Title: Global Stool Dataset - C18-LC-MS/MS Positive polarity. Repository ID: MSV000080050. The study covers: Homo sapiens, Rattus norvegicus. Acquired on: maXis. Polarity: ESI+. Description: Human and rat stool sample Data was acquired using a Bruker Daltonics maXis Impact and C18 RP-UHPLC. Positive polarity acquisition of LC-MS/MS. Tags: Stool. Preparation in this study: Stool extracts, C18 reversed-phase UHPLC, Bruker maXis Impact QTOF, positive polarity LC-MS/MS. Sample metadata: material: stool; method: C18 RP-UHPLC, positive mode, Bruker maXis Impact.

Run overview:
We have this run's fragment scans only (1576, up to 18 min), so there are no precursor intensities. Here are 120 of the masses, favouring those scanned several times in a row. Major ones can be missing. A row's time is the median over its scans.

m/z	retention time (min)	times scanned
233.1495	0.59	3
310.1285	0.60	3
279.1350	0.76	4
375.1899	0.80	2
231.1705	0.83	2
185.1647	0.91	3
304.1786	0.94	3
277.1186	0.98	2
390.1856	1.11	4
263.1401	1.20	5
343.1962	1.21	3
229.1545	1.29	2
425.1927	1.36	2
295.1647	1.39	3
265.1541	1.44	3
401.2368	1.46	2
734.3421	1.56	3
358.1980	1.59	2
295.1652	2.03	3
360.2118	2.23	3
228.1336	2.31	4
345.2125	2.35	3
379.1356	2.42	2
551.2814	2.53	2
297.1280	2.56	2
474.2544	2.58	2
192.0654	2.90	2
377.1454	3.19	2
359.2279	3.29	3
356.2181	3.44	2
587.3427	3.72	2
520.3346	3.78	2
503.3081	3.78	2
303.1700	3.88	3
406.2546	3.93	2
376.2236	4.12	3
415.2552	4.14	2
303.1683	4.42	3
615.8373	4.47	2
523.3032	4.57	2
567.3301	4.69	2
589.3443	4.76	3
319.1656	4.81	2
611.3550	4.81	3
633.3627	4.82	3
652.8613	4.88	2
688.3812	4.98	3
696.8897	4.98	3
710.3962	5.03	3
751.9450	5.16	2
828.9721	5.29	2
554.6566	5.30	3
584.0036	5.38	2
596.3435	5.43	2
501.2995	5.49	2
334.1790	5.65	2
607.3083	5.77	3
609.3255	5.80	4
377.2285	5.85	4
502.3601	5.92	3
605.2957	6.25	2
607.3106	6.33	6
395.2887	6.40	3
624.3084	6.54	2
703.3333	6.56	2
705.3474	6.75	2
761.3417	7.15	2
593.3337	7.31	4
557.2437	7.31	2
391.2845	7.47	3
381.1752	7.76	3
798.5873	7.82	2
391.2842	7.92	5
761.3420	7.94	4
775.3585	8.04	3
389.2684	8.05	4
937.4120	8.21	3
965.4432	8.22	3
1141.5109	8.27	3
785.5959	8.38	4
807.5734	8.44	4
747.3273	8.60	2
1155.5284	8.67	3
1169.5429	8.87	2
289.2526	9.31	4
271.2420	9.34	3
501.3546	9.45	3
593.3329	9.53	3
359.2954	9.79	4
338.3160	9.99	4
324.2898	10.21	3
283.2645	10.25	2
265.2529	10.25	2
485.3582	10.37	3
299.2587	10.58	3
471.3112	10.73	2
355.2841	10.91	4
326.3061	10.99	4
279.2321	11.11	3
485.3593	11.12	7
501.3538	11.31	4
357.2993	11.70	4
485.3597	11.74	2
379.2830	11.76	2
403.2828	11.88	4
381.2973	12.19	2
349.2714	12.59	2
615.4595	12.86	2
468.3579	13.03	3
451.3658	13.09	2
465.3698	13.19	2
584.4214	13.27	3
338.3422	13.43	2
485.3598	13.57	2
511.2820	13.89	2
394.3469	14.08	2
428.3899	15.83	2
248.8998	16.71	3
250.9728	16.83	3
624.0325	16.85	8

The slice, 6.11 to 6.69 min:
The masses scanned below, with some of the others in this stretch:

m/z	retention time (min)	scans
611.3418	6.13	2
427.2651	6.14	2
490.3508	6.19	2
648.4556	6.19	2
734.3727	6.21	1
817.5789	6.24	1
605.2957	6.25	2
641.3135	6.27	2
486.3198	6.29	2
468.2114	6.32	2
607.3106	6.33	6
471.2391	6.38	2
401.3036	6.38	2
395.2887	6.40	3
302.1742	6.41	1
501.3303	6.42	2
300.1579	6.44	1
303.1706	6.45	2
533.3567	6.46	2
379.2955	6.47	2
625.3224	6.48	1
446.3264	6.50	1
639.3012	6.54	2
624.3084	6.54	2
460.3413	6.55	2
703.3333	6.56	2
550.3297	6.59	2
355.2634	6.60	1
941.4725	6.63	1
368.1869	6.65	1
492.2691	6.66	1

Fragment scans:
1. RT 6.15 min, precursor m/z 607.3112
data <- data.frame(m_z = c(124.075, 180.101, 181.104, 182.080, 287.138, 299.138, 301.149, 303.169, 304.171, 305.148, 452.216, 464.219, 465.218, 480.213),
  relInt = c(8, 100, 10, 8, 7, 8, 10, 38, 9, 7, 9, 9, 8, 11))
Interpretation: Best ion formula, uncertain: C33H43N4O7+. Likely class: Tetrapyrroles and derivatives.
Peaks: m/z 124.075 C7H10NO+; m/z 180.101 C10H14NO2+; m/z 182.080 C9H12NO3+; m/z 287.138 C16H19N2O3+; m/z 299.138 C17H19N2O3+; m/z 301.149 C12H21N4O5+; m/z 303.169 C17H23N2O3+; m/z 305.148 C16H21N2O4+; m/z 452.216 C25H30N3O5+; m/z 465.218 C30H29N2O3+

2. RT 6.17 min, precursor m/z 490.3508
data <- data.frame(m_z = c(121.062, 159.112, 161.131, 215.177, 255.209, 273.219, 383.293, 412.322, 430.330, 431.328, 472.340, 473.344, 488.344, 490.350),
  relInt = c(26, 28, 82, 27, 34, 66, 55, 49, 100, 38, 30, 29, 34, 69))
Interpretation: Best ion formula, uncertain: C29H48NO5+.

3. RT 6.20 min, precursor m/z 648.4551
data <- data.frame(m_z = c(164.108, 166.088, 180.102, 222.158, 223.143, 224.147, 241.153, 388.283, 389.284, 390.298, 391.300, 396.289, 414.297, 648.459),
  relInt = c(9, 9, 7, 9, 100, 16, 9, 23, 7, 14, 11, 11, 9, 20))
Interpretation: No annotation.

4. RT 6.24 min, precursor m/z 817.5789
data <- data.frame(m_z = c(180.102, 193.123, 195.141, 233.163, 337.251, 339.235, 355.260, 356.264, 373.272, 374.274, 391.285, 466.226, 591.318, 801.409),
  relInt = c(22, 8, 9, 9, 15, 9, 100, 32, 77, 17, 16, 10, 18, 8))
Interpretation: Best ion formula, uncertain: C48H81O10+.

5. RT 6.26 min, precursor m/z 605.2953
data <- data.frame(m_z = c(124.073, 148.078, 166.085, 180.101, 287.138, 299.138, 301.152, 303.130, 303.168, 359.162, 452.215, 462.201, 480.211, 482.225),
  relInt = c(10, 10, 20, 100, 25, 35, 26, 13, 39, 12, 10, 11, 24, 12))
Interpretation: C33H41N4O7+; most likely C33H40N4O7 as [M+H]+. No structure assigned.
Peaks: m/z 166.085 C9H12NO2+; m/z 287.138 C16H19N2O3+; m/z 299.138 C17H19N2O3+; m/z 301.152 C17H21N2O3+; m/z 303.130 C11H19N4O6+; m/z 303.168 C17H23N2O3+; m/z 452.215 C25H30N3O5+; m/z 462.201 C26H28N3O5+; m/z 480.211 C26H30N3O6+; m/z 482.225 C26H32N3O6+

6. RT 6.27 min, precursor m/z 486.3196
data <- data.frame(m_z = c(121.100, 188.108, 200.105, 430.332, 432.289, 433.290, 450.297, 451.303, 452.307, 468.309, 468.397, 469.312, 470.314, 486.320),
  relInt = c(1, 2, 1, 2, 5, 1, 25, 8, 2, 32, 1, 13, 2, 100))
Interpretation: Best ion formula, uncertain: C29H44NO5+. This scan alone may not settle the call.
Peaks: m/z 430.332 C27H44NO3+; m/z 432.289 C29H38NO2+; m/z 450.297 C29H40NO3+; m/z 468.309 C29H42NO4+; m/z 486.320 C29H44NO5+ (precursor)
Ranked candidates for C29H43NO5 [M+H]+: 0.17 CC12CCC3C(CCC4(O)CC(O)CCC34C=NC3CCCCC3)C1(O)CCC2C1=CC(=O)OC1; 0.83 something else

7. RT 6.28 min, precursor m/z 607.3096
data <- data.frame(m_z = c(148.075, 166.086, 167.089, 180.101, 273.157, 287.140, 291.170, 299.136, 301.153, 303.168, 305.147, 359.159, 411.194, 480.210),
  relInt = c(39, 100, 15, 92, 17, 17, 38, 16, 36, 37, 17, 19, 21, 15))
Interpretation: C33H43N4O7+; most likely C33H42N4O7 as [M+H]+. No structure assigned. This scan alone may not settle the call.
Peaks: m/z 148.075 C9H10NO+; m/z 166.086 C9H12NO2+; m/z 180.101 C10H14NO2+; m/z 287.140 C16H19N2O3+; m/z 291.170 C16H23N2O3+; m/z 299.136 C14H21NO6+•; m/z 301.153 C17H21N2O3+; m/z 359.159 C19H23N2O5+; m/z 411.194 C28H27O3+; m/z 480.210 C26H30N3O6+

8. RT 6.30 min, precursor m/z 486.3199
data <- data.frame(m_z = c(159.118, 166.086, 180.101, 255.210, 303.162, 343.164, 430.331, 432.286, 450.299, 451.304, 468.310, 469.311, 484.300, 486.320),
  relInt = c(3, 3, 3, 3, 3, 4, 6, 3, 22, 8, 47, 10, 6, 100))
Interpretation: Best ion formula, uncertain: C29H44NO5+.
Peaks: m/z 166.086 C9H12NO2+; m/z 180.101 C10H14NO2+; m/z 255.210 C19H27+; m/z 430.331 C27H44NO3+; m/z 450.299 C29H40NO3+; m/z 468.310 C29H42NO4+; m/z 486.320 C29H44NO5+ (precursor)

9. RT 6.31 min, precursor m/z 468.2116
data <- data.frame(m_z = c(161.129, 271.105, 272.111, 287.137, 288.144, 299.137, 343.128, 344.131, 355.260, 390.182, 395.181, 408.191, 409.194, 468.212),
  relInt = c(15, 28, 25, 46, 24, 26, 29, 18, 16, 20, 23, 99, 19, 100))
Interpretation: Best ion formula, uncertain: C25H30N3O6+.
Peaks: m/z 161.129 C7H17N2O2+; m/z 271.105 C12H17NO6+•; m/z 272.111 C12H18NO6+; m/z 287.137 C16H19N2O3+; m/z 288.144 C13H22NO6+; m/z 299.137 C17H19N2O3+; m/z 343.128 C18H19N2O5+; m/z 395.181 C22H25N3O4+•; m/z 408.191 C23H26N3O4+; m/z 468.212 C25H30N3O6+ (precursor)

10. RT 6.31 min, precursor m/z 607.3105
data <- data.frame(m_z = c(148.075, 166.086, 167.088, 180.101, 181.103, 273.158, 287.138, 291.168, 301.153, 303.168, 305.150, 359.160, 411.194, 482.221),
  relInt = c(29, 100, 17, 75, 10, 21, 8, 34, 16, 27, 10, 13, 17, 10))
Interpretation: Best ion formula, uncertain: C33H43N4O7+. Likely class: Tetrapyrroles and derivatives.
Peaks: m/z 148.075 C9H10NO+; m/z 166.086 C9H12NO2+; m/z 180.101 C10H14NO2+; m/z 273.158 C16H21N2O2+; m/z 287.138 C16H19N2O3+; m/z 291.168 C16H23N2O3+; m/z 301.153 C17H21N2O3+; m/z 303.168 C17H23N2O3+; m/z 305.150 C16H21N2O4+; m/z 359.160 C19H23N2O5+; m/z 411.194 C28H27O3+

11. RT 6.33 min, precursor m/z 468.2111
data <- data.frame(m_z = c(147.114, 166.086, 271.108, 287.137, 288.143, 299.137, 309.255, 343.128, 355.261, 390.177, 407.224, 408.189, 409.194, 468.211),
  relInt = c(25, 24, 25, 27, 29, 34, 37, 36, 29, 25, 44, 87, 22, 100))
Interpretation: Best ion formula, uncertain: C25H30N3O6+. This scan alone may not settle the call.
Peaks: m/z 166.086 C9H12NO2+; m/z 271.108 C15H15N2O3+; m/z 287.137 C16H19N2O3+; m/z 288.143 C13H22NO6+; m/z 299.137 C17H19N2O3+; m/z 343.128 C18H19N2O5+; m/z 390.177 C20H26N2O6+•; m/z 408.189 C23H26N3O4+; m/z 468.211 C25H30N3O6+ (precursor)

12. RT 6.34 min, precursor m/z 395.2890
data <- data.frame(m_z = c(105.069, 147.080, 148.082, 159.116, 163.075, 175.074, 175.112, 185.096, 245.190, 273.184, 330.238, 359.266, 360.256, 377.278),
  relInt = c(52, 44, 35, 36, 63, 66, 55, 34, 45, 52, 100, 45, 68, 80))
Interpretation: Mass differences fit H2O to 377.278, 2 H2O to 359.266. Fragments with one fitting formula: 159.116 C12H15+, 105.069 C8H9+.

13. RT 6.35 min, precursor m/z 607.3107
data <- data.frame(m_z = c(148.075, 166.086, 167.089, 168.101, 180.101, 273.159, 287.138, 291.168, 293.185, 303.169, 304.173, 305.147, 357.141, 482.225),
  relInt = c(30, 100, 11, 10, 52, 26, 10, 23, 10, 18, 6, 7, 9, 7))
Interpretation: C33H43N4O7+; most likely C33H42N4O7 as [M+H]+. No structure assigned. Likely class: Tetrapyrroles and derivatives.
Peaks: m/z 148.075 C9H10NO+; m/z 166.086 C9H12NO2+; m/z 168.101 C9H14NO2+; m/z 180.101 C10H14NO2+; m/z 273.159 C16H21N2O2+; m/z 287.138 C16H19N2O3+; m/z 293.185 C16H25N2O3+; m/z 303.169 C17H23N2O3+; m/z 357.141 C14H21N4O7+; m/z 482.225 C26H32N3O6+

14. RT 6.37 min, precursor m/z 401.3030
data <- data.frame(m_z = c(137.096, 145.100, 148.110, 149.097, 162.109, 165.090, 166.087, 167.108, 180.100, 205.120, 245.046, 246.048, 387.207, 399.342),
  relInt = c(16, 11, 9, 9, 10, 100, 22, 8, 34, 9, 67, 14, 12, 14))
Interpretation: Best ion formula, uncertain: C26H41O3+. This scan alone may not settle the call. Some main peaks are unassigned, so the spectrum may be mixed.

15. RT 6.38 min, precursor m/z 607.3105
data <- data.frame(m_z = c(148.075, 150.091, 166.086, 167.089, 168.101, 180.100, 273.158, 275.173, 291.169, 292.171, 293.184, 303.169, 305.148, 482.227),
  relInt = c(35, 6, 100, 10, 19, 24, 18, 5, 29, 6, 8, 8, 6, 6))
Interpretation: C33H43N4O7+; most likely C33H42N4O7 as [M+H]+. No structure assigned.
Peaks: m/z 148.075 C9H10NO+; m/z 150.091 C9H12NO+; m/z 166.086 C9H12NO2+; m/z 168.101 C9H14NO2+; m/z 273.158 C16H21N2O2+; m/z 291.169 C16H23N2O3+; m/z 293.184 C16H25N2O3+; m/z 303.169 C17H23N2O3+; m/z 305.148 C16H21N2O4+; m/z 482.227 C26H32N3O6+

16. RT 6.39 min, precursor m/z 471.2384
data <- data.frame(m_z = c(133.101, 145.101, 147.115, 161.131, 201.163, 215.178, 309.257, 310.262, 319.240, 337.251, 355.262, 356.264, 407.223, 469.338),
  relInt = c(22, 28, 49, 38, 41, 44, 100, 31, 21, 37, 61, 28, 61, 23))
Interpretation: Best ion formula, uncertain: C24H39O7S+. This scan alone may not settle the call.

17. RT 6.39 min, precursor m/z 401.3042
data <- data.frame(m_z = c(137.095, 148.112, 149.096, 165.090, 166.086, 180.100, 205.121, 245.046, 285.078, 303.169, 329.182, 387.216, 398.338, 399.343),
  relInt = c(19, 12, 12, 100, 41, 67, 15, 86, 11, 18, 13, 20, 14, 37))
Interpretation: Best ion formula, uncertain: C26H41O3+. Some main peaks are unassigned, so the spectrum may be mixed.

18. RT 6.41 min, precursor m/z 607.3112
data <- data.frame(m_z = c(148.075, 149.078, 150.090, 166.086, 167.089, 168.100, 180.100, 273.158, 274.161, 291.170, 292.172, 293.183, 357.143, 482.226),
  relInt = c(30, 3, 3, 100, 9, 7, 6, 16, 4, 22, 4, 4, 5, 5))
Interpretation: C33H43N4O7+; most likely C33H42N4O7 as [M+H]+. No structure assigned.
Peaks: m/z 148.075 C9H10NO+; m/z 166.086 C9H12NO2+; m/z 273.158 C16H21N2O2+; m/z 291.170 C16H23N2O3+; m/z 357.143 C19H21N2O5+; m/z 482.226 C26H32N3O6+

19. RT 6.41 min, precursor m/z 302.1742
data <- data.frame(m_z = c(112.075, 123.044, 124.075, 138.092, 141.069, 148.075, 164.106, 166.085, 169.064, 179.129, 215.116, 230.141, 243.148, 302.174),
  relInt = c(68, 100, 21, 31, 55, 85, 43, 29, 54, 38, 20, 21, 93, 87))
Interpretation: C18H24NO3+; most likely C18H23NO3 as [M+H]+. No structure assigned.
Peaks: m/z 112.075 C6H10NO+; m/z 123.044 C7H7O2+; m/z 124.075 C7H10NO+; m/z 138.092 C8H12NO+; m/z 141.069 C11H9+; m/z 148.075 C9H10NO+; m/z 164.106 C10H14NO+; m/z 169.064 C12H9O+; m/z 302.174 C18H24NO3+ (precursor)
Ranked candidates for C18H23NO3 [M+H]+: 0.17 O=C(C=CC=CCCc1ccc(O)c(O)c1)N1CCCCC1 (in silico); 0.83 something else

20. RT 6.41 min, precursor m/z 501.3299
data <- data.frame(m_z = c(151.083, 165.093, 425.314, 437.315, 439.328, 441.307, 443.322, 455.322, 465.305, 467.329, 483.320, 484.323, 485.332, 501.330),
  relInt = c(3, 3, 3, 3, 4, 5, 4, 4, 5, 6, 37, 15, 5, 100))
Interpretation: Best ion formula, uncertain: C27H46N2NaO5+.
Peaks: m/z 437.315 C26H42N2NaO2+; m/z 439.328 C26H44N2NaO2+; m/z 441.307 C25H42N2NaO3+; m/z 443.322 C25H44N2NaO3+; m/z 455.322 C26H44N2NaO3+; m/z 483.320 C27H44N2NaO4+; m/z 501.330 C27H46N2NaO5+ (precursor)

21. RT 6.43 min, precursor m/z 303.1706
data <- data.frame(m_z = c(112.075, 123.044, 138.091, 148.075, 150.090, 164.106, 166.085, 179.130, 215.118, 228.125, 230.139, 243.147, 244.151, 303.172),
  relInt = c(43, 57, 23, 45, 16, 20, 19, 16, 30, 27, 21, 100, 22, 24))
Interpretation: Best ion formula, uncertain: C17H23N2O3+.
Peaks: m/z 112.075 C6H10NO+; m/z 123.044 C7H7O2+; m/z 138.091 C8H12NO+; m/z 148.075 C9H10NO+; m/z 164.106 C10H14NO+; m/z 179.130 C11H17NO+•; m/z 215.118 C13H15N2O+; m/z 228.125 C14H16N2O+•; m/z 243.147 C15H19N2O+; m/z 303.172 C17H23N2O3+ (precursor)

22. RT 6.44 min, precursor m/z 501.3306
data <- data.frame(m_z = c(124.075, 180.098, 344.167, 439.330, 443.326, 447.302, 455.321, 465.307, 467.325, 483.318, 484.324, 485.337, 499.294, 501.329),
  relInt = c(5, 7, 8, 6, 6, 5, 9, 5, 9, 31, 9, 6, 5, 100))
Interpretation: Best ion formula, uncertain: C27H46N2NaO5+.
Peaks: m/z 124.075 C7H10NO+; m/z 180.098 C8H15NNaO2+; m/z 439.330 C26H44N2NaO2+; m/z 455.321 C26H44N2NaO3+; m/z 483.318 C27H44N2NaO4+; m/z 501.329 C27H46N2NaO5+ (precursor)

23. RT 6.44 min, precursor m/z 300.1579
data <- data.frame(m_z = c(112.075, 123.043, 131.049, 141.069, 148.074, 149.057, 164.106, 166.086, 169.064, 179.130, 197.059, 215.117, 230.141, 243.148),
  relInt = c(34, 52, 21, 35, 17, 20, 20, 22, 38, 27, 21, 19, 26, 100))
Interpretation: The ion is C18H22NO3+.
Peaks: m/z 112.075 C6H10NO+; m/z 123.043 C7H7O2+; m/z 131.049 C9H7O+; m/z 141.069 C11H9+; m/z 164.106 C10H14NO+; m/z 166.086 C9H12NO2+; m/z 169.064 C12H9O+; m/z 179.130 C11H17NO+•; m/z 197.059 C13H9O2+

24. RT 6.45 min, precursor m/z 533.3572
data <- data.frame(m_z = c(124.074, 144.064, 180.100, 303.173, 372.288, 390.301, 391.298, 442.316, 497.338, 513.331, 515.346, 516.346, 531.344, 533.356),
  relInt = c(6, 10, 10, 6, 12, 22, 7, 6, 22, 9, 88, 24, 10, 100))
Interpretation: Mass differences fit H2O to 515.346.

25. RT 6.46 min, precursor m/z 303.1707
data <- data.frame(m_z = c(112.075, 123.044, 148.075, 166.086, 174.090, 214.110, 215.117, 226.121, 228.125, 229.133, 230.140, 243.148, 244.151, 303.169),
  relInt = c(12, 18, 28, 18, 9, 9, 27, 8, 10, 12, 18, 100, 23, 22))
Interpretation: Tentatively CCC1=C(C)C(=O)NC1=Cc1[nH]c(C)c(CCC(=O)O)c1C or a related isomer (C17H22N2O3, [M+H]+). Likely class: Tetrapyrroles and derivatives.
Peaks: m/z 112.075 C6H10NO+; m/z 123.044 C7H7O2+; m/z 148.075 C9H10NO+; m/z 166.086 C9H12NO2+; m/z 174.090 C11H12NO+; m/z 215.117 C13H15N2O+; m/z 228.125 C14H16N2O+•; m/z 229.133 C14H17N2O+; m/z 230.140 C14H18N2O+•; m/z 243.148 C15H19N2O+; m/z 303.169 C17H23N2O3+ (precursor)
Ranked candidates for C17H22N2O3 [M+H]+: 0.10 CCC1=C(C)C(=O)NC1=Cc1[nH]c(C)c(CCC(=O)O)c1C; 0.04 CCC1=C(CC)C(=Cc2[nH]cc(CCC(=O)O)c2C)NC1=O; 0.03 CCC1=C(C)C(=O)NC1=Cc1cc(C)c(CCCC(=O)O)[nH]1; 0.83 something else

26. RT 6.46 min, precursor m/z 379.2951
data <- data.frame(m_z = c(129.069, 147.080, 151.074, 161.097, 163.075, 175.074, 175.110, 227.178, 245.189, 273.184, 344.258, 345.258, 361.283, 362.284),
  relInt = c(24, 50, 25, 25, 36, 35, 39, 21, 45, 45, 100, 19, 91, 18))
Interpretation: Best ion formula, uncertain: C22H39N2O3+.
Peaks: m/z 129.069 C10H9+; m/z 147.080 C10H11O+; m/z 151.074 C9H11O2+; m/z 161.097 C11H13O+; m/z 163.075 C10H11O2+; m/z 175.074 C11H11O2+; m/z 175.110 C12H15O+; m/z 245.189 C17H25O+; m/z 344.258 C22H34NO2+; m/z 361.283 C22H37N2O2+

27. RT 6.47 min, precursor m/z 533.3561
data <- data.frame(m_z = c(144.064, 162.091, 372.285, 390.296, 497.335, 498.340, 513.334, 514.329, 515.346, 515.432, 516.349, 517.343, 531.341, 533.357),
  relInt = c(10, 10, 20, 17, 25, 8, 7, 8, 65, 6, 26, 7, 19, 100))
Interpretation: Mass differences fit H2O to 515.346, 2 H2O to 497.335.

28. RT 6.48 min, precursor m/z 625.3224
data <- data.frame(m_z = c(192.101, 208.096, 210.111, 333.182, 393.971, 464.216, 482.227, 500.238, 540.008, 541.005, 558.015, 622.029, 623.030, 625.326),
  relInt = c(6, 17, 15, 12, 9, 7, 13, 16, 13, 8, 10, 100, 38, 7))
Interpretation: Best ion formula, uncertain: C33H45N4O8+. Another ion of the same compound would help confirm this. Some main peaks are unassigned, so the spectrum may be mixed.

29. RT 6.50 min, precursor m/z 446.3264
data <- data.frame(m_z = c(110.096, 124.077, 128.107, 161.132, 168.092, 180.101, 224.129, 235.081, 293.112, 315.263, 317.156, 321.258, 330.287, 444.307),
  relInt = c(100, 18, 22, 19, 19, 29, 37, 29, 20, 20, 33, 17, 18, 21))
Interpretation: Best ion formula, uncertain: C27H44NO4+.

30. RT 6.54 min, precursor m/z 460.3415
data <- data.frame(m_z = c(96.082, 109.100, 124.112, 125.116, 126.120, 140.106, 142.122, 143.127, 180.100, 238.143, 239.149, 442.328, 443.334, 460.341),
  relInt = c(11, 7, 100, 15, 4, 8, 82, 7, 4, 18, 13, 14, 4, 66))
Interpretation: Fragments with one fitting formula: 124.112 C8H14N+, 109.100 C8H13+.

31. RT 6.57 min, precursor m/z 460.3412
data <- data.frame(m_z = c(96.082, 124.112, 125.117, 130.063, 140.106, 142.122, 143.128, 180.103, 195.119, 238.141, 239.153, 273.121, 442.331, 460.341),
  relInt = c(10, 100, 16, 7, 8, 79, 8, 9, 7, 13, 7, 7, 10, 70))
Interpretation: The ion is C28H46NO4+.
Peaks: m/z 124.112 C8H14N+; m/z 140.106 C8H14NO+; m/z 142.122 C8H16NO+; m/z 180.103 C10H14NO2+; m/z 442.331 C28H44NO3+; m/z 460.341 C28H46NO4+ (precursor)

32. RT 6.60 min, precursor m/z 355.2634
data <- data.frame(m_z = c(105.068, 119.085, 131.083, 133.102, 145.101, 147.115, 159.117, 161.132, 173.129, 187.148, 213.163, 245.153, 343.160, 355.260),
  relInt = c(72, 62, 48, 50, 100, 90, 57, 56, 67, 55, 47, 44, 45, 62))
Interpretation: The ion is C24H35O2+.

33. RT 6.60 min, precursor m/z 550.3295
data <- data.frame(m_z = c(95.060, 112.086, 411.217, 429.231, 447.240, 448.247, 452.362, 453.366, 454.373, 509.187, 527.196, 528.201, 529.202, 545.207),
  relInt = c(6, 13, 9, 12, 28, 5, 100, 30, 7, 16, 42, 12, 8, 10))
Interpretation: Fragments with one fitting formula: 112.086 C5H10N3+, 95.060 C5H7N2+.

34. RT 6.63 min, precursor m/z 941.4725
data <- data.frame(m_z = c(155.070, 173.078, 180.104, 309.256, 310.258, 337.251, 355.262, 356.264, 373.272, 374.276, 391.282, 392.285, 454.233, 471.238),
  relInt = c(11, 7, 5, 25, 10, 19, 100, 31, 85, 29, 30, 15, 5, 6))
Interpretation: The ion is C48H77O14S2+.
Peaks: m/z 155.070 C8H11O3+; m/z 309.256 C23H33+; m/z 337.251 C24H33O+; m/z 355.262 C24H35O2+; m/z 373.272 C24H37O3+; m/z 391.282 C24H39O4+
Ranked candidates for C24H38O7S [2M+H]+: 0.18 CC(CCC(=O)O)C1CCC2C3CCC4CC(OS(=O)(=O)O)CCC4(C)C3CC(=O)C12C (in silico); 0.82 something else

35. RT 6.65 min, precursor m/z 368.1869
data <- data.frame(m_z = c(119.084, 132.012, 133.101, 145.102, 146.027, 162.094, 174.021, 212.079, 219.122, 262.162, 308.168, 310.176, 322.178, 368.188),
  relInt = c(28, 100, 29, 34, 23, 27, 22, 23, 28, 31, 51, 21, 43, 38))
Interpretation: C19H30NO4S+; most likely C19H29NO4S as [M+H]+. No structure assigned. This scan alone may not settle the call.
Peaks: m/z 119.084 C9H11+; m/z 132.012 C4H6NO2S+; m/z 133.101 C10H13+; m/z 146.027 C5H8NO2S+; m/z 162.094 C7H16NOS+; m/z 174.021 C6H8NO3S+; m/z 262.162 C16H24NS+; m/z 308.168 C17H26NO2S+; m/z 368.188 C19H30NO4S+ (precursor)

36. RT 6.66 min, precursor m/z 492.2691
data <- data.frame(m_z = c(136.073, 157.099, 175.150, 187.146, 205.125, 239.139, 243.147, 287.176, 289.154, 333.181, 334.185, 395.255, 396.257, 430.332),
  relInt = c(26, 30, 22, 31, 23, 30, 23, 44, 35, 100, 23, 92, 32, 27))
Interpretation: Unknown.

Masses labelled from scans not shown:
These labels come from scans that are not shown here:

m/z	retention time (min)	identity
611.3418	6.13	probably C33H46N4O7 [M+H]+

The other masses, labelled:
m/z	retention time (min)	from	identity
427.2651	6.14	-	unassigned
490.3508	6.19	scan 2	tentatively C29H48NO5+
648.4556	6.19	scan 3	unassigned
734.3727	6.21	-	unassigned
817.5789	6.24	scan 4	tentatively C48H81O10+
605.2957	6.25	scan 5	probably C33H40N4O7 [M+H]+
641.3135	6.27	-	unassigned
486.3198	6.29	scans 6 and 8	tentatively C29H44NO5+
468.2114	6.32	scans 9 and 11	tentatively C25H30N3O6+
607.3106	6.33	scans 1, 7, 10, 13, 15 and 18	probably C33H42N4O7 [M+H]+
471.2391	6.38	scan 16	tentatively C24H39O7S+
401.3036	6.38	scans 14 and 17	tentatively C26H41O3+ (the spectrum may be mixed)
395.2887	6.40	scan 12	unassigned
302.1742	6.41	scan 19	probably C18H23NO3 [M+H]+
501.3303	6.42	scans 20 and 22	tentatively C27H46N2NaO5+
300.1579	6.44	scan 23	C18H22NO3+
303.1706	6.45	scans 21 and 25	tentatively CCC1=C(C)C(=O)NC1=Cc1[nH]c(C)c(CCC(=O)O)c1C or an isomer, C17H22N2O3 [M+H]+
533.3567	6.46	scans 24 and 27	unassigned
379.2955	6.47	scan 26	tentatively C22H39N2O3+
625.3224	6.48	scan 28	tentatively C33H45N4O8+ (the spectrum may be mixed)
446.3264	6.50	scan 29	tentatively C27H44NO4+
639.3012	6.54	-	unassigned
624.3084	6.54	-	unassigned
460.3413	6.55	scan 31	C28H46NO4+
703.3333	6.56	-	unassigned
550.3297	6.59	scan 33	unassigned
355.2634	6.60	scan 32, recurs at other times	probably C24H35O2+ (perhaps background, or a peak's tail)
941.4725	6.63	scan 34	C48H77O14S2+
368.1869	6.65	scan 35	probably C19H29NO4S [M+H]+
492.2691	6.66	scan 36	unassigned